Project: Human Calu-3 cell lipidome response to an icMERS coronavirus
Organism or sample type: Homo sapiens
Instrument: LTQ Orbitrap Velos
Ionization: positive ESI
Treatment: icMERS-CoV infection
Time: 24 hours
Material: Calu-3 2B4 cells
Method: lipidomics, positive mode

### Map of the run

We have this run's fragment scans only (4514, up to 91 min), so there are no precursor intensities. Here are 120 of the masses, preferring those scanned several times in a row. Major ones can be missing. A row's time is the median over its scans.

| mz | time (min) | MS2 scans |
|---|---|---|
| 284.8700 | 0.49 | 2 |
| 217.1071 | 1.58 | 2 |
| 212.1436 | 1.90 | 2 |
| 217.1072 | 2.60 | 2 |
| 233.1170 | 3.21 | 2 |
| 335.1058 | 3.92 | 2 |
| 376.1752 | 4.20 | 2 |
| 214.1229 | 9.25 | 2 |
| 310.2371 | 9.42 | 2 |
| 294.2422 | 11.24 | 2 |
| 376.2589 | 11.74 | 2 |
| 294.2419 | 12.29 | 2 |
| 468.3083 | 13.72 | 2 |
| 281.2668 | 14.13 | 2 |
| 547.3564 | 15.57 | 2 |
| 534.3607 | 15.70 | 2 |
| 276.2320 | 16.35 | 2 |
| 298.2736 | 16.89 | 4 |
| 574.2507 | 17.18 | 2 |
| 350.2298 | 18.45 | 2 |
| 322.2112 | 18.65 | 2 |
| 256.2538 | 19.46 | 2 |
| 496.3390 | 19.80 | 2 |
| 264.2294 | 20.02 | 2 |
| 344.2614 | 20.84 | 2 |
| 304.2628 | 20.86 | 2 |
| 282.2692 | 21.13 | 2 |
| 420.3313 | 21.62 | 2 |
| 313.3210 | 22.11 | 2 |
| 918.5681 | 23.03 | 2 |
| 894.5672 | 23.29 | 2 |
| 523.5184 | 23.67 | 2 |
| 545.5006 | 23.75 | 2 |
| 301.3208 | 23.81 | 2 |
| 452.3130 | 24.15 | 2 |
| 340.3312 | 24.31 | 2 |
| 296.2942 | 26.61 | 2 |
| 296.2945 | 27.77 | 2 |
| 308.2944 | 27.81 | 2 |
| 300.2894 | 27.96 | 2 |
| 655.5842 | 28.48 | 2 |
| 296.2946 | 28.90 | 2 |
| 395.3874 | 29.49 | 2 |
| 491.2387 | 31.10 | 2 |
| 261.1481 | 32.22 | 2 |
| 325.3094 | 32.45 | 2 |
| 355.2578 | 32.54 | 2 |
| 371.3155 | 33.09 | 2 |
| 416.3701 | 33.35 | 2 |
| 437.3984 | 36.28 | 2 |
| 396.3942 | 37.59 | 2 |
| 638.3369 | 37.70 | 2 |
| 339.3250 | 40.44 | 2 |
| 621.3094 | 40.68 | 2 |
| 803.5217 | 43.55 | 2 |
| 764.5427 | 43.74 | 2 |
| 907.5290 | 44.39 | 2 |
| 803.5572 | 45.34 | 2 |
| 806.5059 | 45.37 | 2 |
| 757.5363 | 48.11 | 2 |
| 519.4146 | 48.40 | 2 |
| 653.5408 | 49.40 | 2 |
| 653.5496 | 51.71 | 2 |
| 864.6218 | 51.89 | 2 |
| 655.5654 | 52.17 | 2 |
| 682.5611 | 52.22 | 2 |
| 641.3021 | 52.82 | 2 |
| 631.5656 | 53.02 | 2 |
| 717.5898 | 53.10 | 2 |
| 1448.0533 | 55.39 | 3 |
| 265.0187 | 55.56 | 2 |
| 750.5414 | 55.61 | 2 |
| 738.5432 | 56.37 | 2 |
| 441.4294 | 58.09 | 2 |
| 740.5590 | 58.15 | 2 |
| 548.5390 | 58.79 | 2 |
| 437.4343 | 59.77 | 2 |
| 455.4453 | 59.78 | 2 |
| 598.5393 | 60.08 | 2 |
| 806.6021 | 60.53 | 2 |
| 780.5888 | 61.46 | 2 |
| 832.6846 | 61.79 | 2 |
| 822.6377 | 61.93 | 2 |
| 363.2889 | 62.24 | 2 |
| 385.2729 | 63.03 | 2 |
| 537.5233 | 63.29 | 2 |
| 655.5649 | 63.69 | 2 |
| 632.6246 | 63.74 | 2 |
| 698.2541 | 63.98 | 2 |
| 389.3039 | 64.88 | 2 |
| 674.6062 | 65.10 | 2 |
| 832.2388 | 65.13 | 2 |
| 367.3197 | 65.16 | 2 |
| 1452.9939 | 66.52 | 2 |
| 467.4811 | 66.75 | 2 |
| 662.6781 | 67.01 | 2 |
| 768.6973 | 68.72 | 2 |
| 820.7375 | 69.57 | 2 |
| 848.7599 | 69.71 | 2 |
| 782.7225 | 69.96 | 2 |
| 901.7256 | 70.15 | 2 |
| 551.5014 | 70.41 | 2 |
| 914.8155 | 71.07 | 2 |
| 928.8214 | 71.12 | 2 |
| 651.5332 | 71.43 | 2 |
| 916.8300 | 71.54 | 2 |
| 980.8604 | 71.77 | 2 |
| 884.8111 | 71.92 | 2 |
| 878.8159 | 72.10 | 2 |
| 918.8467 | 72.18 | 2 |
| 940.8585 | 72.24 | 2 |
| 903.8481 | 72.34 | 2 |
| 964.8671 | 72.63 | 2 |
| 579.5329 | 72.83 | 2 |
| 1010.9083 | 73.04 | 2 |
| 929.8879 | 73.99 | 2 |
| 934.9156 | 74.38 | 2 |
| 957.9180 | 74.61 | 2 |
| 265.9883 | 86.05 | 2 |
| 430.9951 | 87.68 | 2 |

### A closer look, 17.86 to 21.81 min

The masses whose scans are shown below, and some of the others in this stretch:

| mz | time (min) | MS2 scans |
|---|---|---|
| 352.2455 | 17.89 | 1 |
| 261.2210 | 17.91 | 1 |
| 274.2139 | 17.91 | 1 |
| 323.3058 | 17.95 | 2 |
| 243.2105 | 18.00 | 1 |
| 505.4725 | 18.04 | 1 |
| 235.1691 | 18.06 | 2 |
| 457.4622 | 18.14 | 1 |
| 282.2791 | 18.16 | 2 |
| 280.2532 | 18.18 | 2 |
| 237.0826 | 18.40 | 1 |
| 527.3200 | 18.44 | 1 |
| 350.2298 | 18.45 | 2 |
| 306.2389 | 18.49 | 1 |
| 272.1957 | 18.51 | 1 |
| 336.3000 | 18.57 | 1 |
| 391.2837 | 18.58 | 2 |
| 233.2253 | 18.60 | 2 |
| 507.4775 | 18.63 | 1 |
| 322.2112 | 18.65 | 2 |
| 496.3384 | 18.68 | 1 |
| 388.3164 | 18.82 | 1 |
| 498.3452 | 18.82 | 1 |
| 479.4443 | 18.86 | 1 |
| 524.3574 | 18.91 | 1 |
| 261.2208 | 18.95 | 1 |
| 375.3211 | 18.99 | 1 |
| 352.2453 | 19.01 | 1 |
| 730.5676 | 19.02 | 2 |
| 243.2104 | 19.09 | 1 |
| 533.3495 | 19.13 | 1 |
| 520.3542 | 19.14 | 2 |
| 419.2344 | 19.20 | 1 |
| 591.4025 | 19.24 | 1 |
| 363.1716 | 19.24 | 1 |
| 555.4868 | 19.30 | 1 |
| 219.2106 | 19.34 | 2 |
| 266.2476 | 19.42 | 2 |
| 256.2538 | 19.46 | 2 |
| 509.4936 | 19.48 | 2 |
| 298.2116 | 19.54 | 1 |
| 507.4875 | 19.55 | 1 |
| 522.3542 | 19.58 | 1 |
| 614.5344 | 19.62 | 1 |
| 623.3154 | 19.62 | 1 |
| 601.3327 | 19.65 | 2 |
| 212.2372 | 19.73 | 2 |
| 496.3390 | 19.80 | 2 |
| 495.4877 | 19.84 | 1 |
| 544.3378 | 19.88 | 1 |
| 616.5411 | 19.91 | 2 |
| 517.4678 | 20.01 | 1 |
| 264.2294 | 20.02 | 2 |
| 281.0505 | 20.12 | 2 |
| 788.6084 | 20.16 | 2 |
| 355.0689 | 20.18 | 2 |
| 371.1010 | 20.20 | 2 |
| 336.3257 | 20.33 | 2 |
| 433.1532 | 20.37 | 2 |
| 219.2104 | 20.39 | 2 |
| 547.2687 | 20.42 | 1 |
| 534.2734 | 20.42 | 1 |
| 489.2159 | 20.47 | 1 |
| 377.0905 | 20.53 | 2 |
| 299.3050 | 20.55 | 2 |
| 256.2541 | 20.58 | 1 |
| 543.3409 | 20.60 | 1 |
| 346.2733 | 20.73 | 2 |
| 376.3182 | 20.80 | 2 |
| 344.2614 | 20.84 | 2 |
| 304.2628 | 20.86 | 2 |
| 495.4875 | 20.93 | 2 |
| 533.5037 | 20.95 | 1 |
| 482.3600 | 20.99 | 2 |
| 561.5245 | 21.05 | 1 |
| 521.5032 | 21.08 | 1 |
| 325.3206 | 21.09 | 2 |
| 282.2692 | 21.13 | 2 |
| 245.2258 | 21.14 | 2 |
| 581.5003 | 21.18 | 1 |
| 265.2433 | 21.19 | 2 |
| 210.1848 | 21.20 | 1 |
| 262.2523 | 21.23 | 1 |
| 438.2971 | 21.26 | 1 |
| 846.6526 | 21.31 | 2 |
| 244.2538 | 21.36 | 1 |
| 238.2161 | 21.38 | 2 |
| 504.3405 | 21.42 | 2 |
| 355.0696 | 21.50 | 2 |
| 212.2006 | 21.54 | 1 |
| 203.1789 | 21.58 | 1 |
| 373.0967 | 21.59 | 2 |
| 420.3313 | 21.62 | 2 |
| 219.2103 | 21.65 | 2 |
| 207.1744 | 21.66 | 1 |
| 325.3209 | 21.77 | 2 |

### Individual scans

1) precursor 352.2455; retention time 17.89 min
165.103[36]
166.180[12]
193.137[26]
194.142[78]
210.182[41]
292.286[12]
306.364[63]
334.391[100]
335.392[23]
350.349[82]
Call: Best ion formula, uncertain: C18H35NNaO4+. A better scan would help confirm this. Much of the strong signal is not assigned to this ion.

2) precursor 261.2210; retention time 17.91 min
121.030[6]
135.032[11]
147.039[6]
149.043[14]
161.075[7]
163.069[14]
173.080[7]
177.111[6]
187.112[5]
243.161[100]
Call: Composition C18H29O+; not identified further. A better scan would help confirm this. Much of the strong signal is not assigned to this ion.

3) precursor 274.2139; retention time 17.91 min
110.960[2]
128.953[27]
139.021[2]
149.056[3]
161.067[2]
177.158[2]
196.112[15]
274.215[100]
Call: Composition C16H29NNaO+; not identified further. This ion alone may not settle the call.

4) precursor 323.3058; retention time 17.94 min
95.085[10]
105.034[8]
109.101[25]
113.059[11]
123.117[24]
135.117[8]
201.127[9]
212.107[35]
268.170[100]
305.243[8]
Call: Low-mass fragments fit 135.117 C10H15+, 123.117 C9H15+, 109.101 C8H13+, 95.085 C7H11+.

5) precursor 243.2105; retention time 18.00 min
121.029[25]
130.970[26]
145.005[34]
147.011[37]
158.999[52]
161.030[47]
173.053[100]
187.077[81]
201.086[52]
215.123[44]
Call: Best ion formula, uncertain: C18H27+. This ion alone may not settle the call. Much of the strong signal is not assigned to this ion.

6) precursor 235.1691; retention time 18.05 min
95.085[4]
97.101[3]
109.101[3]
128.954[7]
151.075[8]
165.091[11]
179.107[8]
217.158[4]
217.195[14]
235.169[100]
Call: C15H23O2+; most likely C15H22O2 as [M+H]+. No structure assigned. Estimated probability 0.93.
Fragment ions:
- 95.085: C7H11+
- 97.101: C7H13+
- 109.101: C8H13+
- 151.075: C9H11O2+ loss of C6H12
- 165.091: C10H13O2+ loss of C5H10
- 179.107: C11H15O2+ loss of C4H8
- 217.158: C15H21O+ loss of H2O
- 235.169: C15H23O2+ (precursor)

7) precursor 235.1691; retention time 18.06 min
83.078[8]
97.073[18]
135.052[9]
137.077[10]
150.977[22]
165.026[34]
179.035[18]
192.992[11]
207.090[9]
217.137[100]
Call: Composition C15H23O2+; not identified further. A better scan would help confirm this. Much of the strong signal is not assigned to this ion.

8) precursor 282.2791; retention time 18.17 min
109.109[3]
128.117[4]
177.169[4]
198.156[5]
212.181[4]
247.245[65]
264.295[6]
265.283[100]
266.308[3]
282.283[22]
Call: Composition C18H36NO+; not identified further. A better scan would help confirm this. Much of the strong signal is not assigned to this ion.

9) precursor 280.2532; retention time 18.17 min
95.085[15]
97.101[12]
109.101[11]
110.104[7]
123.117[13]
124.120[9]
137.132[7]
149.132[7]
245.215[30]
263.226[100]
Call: Losses from the precursor: NH3 to 263.226.

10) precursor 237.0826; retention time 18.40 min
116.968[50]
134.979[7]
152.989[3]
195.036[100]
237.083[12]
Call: Reads as inorganic or metal-containing ion. Estimated probability 0.93.

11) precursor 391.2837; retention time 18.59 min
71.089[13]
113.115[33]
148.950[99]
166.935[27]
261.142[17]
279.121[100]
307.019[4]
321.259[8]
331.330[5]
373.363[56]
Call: Composition C24H39O4+; not identified further. A better scan would help confirm this. Much of the strong signal is not assigned to this ion.

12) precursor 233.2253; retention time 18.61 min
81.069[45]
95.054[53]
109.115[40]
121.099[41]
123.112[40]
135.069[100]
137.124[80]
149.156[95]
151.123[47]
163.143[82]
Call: Composition C17H29+; not identified further. A better scan would help confirm this. Much of the strong signal is not assigned to this ion.

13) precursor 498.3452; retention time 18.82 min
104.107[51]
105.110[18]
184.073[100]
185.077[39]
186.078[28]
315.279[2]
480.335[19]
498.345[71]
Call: Best ion formula, uncertain: C24H51NO7P+. The selected precursor is its M+2 isotope peak. Estimated probability 0.78.

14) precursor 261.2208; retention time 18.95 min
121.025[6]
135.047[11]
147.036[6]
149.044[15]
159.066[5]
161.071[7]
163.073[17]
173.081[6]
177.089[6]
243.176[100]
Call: Composition C18H29O+; not identified further. A better scan would help confirm this. Much of the strong signal is not assigned to this ion.

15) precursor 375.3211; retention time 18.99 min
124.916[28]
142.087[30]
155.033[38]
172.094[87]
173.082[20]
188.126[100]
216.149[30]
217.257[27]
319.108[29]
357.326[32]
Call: Low-mass fragments fit 142.087 C7H12NO2+.

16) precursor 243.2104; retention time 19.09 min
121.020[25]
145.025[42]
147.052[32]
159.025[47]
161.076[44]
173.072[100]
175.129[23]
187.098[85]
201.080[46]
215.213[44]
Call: Composition C18H27+; not identified further. A better scan would help confirm this. Much of the strong signal is not assigned to this ion.

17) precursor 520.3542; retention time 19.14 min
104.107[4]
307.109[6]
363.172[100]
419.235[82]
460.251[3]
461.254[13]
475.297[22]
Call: [M+NH4]+ of C30H47O4P; best candidate, uncertain: bis(2,4-ditert-butylphenyl) ethyl phosphate, CCOP(=O)(Oc1ccc(C(C)(C)C)cc1C(C)(C)C)Oc1ccc(C(C)(C)C)cc1C(C)(C)C. Estimated probability 0.63.
Chance of each structure for C30H47O4P [M+NH4]+:
- 0.63 bis(2,4-ditert-butylphenyl) ethyl phosphate, CCOP(=O)(Oc1ccc(C(C)(C)C)cc1C(C)(C)C)Oc1ccc(C(C)(C)C)cc1C(C)(C)C
- 0.37 not listed
Fragment ions:
- 307.109: C16H20O4P+
- 363.172: C20H28O4P+
- 419.235: C24H36O4P+
- 475.297: C28H44O4P+ loss of C2H7N

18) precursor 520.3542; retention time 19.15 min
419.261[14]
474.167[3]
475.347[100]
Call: Best ion formula, uncertain: C30H51NO4P+. A better scan would help confirm this. Much of the strong signal is not assigned to this ion.

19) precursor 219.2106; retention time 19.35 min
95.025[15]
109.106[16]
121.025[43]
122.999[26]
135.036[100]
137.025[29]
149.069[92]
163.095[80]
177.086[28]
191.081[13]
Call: Composition C16H27+; not identified further. A better scan would help confirm this. Much of the strong signal is not assigned to this ion.

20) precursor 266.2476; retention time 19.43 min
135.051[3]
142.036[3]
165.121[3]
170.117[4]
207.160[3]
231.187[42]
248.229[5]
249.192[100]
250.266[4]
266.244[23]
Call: Composition C17H32NO+; not identified further. A better scan would help confirm this. Much of the strong signal is not assigned to this ion.

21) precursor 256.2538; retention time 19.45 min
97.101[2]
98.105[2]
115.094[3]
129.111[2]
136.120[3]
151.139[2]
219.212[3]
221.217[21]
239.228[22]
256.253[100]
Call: Losses from the precursor: NH3 to 239.228, H2O + NH3 to 221.217.

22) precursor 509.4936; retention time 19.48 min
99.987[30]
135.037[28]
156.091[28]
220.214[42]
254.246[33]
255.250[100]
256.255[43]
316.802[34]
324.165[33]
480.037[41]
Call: Best ion formula, uncertain: C32H63N2O2+. The selected precursor is its M+2 isotope peak.

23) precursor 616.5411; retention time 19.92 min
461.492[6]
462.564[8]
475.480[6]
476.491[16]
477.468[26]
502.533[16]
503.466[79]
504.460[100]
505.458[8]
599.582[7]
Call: Reads as inorganic or metal-containing ion. A better scan would help confirm this. Estimated probability 0.78.

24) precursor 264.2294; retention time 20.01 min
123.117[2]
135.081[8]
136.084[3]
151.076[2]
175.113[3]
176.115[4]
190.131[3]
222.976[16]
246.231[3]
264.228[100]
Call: Best ion formula, uncertain: C15H31NNaO+. This ion alone may not settle the call.

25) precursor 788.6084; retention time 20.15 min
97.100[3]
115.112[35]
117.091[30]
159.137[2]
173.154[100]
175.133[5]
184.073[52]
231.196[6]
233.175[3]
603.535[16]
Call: Low-mass fragments fit 117.091 C6H13O2+, 115.112 C7H15O+.

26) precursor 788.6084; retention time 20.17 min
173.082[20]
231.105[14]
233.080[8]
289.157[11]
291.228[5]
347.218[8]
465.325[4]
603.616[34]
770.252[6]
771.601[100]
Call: Best ion formula, uncertain: C40H86NO13+. A better scan would help confirm this.

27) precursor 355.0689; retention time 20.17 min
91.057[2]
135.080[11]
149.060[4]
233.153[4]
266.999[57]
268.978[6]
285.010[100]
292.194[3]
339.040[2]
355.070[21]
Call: Reads as siloxane background ion. Estimated probability 0.95.

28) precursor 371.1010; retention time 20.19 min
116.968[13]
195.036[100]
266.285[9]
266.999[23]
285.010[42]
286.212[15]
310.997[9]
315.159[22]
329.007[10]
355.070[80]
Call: Reads as siloxane background ion. Estimated probability 0.95.

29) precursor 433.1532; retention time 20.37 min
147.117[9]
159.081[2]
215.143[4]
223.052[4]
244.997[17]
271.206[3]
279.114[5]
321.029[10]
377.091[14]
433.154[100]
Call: Ranked ion formulas (unconfirmed): C24H27NaO4P+ 0.12. Losses from the precursor: C4H8 to 377.091. Low-mass fragments fit 147.117 C11H15+.

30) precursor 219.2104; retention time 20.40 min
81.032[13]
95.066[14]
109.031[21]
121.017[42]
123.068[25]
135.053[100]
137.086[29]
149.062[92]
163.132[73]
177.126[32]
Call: Composition C16H27+; not identified further. A better scan would help confirm this. Much of the strong signal is not assigned to this ion.

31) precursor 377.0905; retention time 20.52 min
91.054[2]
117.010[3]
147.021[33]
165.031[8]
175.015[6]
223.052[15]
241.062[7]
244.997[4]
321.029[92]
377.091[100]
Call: Reads as metal adduct ion. Estimated probability 0.66.

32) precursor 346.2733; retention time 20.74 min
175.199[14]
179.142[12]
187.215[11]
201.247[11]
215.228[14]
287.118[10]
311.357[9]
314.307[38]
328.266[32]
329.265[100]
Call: Best ion formula, uncertain: C22H36NO2+.

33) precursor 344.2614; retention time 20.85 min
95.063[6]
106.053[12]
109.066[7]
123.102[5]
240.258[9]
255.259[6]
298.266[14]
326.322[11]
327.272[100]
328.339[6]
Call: Composition C19H38NO2S+; not identified further. A better scan would help confirm this. Much of the strong signal is not assigned to this ion.

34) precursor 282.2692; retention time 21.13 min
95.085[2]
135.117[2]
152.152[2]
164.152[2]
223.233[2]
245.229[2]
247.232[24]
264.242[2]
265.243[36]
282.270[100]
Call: Losses from the precursor: NH3 to 265.243, H2O + NH3 to 247.232.

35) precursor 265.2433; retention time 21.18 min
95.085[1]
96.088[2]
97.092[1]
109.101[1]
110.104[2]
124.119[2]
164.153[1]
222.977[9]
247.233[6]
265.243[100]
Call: Losses from the precursor: H2O to 247.233.

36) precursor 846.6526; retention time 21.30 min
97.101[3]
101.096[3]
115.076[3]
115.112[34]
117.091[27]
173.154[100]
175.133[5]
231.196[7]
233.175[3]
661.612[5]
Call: C43H92NO14+; most likely C43H88O14 as [M+NH4]+. No structure assigned. Estimated probability 0.83. Class: Organooxygen compounds.
Chance of each structure for C43H88O14 [M+NH4]+:
- 0.17 CCCCOCC(C)OCC(C)OCC(C)OCC(C)OCC(C)OCC(C)OCC(C)OCC(C)OCC(C)OCC(C)OCC(C)OCC(C)OCC(C)O (in silico)
- 0.09 CCCCOC(C)COC(C)COC(C)COC(C)COC(C)COC(C)COC(C)COC(C)COC(C)COC(C)COC(C)COC(C)COC(C)CO
- 0.74 not listed
Fragment ions:
- 115.112: C7H15O+
- 117.091: C6H13O2+
- 173.154: C10H21O2+
- 175.133: C9H19O3+
- 231.196: C13H27O3+

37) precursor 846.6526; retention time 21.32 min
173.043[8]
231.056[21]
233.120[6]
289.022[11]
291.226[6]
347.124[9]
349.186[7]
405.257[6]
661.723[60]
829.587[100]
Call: Best ion formula, uncertain: C43H92NO14+. A better scan would help confirm this. Much of the strong signal is not assigned to this ion.

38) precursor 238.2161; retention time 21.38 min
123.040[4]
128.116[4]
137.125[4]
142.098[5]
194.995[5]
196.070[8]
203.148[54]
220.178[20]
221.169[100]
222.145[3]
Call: Composition C15H28NO+; not identified further. A better scan would help confirm this. Much of the strong signal is not assigned to this ion.

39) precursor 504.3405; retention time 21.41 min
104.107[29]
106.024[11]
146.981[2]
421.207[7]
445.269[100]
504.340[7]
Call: A weak lead: LPC O-16:0, C24H52NO6P, [M+Na]+. Estimated probability 0.62.
Fragment ions:
- 104.107: C5H14NO+
- 445.269: C21H43NaO6P+ loss of C3H9N
- 504.340: C24H52NNaO6P+ (precursor)

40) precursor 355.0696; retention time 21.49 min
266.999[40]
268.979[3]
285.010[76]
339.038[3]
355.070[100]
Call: Reads as siloxane background ion. Estimated probability 0.95.

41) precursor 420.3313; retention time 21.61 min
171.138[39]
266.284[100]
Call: Best ion formula, uncertain: C22H46NO6+. Estimated probability 0.65.
Fragment ions:
- 171.138: C10H19O2+
- 266.284: C18H36N+

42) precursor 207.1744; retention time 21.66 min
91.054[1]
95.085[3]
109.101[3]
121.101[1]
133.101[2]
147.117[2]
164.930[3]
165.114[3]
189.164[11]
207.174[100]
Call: C14H23O+; most likely C14H22O as [M+H]+. No structure assigned. Estimated probability 0.86.
Fragment ions:
- 91.054: C7H7+
- 95.085: C7H11+
- 109.101: C8H13+ loss of C6H10O
- 121.101: C9H13+ loss of C5H10O
- 133.101: C10H13+ loss of C4H10O
- 147.117: C11H15+ loss of C3H8O
- 189.164: C14H21+ loss of H2O
- 207.174: C14H23O+ (precursor)

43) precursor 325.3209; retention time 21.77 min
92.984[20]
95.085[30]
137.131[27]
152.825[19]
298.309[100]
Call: Best ion formula, uncertain: C20H41N2O+. Estimated probability 0.88.
Chance of each structure for C20H40N2O [M+H]+:
- 0.12 4-(4-amino-3-butylcyclohexyl)oxy-2-butylcyclohexan-1-amine, CCCCC1CC(OC2CCC(N)C(CCCC)C2)CCC1N
- 0.88 not listed
Fragment ions:
- 95.085: C7H11+
- 137.131: C10H17+
- 298.309: C19H40NO+ loss of HCN

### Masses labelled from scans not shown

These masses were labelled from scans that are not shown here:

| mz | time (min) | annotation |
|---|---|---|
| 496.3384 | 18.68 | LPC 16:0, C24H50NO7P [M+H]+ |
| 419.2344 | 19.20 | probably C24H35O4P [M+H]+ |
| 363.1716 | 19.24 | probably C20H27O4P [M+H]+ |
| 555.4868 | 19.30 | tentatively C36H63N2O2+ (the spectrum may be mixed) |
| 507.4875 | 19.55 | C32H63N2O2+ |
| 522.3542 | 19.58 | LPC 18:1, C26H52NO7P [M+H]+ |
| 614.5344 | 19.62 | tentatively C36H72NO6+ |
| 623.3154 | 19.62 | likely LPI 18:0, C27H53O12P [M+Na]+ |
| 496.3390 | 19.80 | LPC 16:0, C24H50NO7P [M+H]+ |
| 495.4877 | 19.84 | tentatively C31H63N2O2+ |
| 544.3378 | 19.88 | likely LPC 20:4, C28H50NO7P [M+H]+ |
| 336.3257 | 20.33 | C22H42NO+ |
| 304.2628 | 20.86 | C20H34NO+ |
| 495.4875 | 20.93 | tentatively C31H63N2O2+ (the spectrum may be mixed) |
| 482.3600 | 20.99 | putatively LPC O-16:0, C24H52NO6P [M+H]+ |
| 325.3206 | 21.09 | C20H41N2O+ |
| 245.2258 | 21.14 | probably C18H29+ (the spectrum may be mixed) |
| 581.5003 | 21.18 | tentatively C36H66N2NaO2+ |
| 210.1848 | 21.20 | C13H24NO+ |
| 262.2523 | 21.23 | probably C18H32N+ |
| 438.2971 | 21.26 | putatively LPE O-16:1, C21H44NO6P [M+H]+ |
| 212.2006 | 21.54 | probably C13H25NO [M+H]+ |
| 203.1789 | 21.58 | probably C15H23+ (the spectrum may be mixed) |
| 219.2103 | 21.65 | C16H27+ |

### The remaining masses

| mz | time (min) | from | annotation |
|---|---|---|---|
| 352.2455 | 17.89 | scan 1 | tentatively C18H35NNaO4+ (the spectrum may be mixed) |
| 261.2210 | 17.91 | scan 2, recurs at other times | probably C18H29O+ (the spectrum may be mixed) (perhaps background, or a peak's tail) |
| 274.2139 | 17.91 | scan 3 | probably C16H29NNaO+ |
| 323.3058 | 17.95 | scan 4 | unknown |
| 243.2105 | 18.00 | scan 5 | tentatively C18H27+ (the spectrum may be mixed) |
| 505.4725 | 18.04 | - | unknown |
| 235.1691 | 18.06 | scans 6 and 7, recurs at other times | probably C15H22O2 [M+H]+ (perhaps background, or a peak's tail) |
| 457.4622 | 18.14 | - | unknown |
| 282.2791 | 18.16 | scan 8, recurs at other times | probably C18H36NO+ (the spectrum may be mixed) (perhaps background, or a peak's tail) |
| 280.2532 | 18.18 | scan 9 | unknown |
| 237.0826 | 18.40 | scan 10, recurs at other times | probably an inorganic or metal-containing ion (perhaps background, or a peak's tail) |
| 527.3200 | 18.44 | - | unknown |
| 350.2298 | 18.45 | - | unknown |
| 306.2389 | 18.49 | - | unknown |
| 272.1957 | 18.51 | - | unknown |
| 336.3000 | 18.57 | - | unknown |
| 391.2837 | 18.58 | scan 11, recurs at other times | probably C24H39O4+ (the spectrum may be mixed) (perhaps background, or a peak's tail) |
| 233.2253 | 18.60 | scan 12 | probably C17H29+ (the spectrum may be mixed) |
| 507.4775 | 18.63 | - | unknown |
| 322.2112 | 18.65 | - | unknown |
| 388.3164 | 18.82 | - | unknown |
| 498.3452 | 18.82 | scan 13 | perhaps an isotope peak of C24H51NO7P+ |
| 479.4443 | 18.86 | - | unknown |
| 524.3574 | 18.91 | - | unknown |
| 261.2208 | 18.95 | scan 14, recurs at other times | probably C18H29O+ (the spectrum may be mixed) (perhaps background, or a peak's tail) |
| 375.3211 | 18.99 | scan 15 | unknown |
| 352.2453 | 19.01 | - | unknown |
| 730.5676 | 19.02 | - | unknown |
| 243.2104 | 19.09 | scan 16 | probably C18H27+ (the spectrum may be mixed) |
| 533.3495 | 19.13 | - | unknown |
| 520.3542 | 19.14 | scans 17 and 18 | tentatively bis(2,4-ditert-butylphenyl) ethyl phosphate, C30H47O4P [M+NH4]+, usually a lab contaminant |
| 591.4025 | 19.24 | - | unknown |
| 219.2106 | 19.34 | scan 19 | probably C16H27+ (the spectrum may be mixed) |
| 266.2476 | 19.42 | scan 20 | probably C17H32NO+ (the spectrum may be mixed) |
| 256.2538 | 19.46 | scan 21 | unknown |
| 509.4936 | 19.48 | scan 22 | perhaps an isotope peak of C32H63N2O2+ |
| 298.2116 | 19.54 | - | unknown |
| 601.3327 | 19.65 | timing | probably [M+H]+ of the molecule that gives 623.3154 (likely LPI 18:0) |
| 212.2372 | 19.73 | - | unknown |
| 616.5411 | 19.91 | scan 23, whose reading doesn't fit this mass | unknown |
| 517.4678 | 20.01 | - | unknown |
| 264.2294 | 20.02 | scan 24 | tentatively C15H31NNaO+ |
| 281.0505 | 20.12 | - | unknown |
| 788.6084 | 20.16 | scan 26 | tentatively C40H86NO13+ |
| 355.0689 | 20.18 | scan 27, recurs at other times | probably a siloxane background ion (perhaps background, or a peak's tail) |
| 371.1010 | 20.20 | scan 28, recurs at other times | probably a siloxane background ion (perhaps background, or a peak's tail) |
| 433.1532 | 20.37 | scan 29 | unknown |
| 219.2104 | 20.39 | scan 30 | probably C16H27+ (the spectrum may be mixed) |
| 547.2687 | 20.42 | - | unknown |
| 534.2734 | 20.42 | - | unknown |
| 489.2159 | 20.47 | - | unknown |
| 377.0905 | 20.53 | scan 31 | probably a metal adduct ion |
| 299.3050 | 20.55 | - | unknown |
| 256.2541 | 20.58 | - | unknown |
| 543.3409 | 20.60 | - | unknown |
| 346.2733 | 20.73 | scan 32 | tentatively C22H36NO2+ |
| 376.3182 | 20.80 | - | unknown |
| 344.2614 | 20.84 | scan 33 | probably C19H38NO2S+ (the spectrum may be mixed) |
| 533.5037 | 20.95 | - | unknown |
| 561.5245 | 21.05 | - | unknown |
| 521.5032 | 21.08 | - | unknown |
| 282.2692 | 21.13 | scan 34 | unknown |
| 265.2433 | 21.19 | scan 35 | unknown |
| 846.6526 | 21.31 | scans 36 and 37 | probably C43H88O14 [M+NH4]+ |
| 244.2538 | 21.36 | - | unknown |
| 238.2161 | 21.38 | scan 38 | probably C15H28NO+ (the spectrum may be mixed) |
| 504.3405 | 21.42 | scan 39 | tentatively LPC O-16:0, C24H52NO6P [M+Na]+ |
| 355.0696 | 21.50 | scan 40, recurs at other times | probably a siloxane background ion (perhaps background, or a peak's tail) |
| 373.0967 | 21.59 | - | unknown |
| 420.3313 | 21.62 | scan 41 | tentatively C22H46NO6+ |
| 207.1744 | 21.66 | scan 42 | probably C14H22O [M+H]+ |
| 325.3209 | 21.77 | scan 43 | tentatively C20H41N2O+ |

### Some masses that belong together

- At 19.62 min, 2 masses probably come from one molecule, likely LPI 18:0 (C27H53O12P): 623.3154 [M+Na]+ and 601.3327 [M+H]+.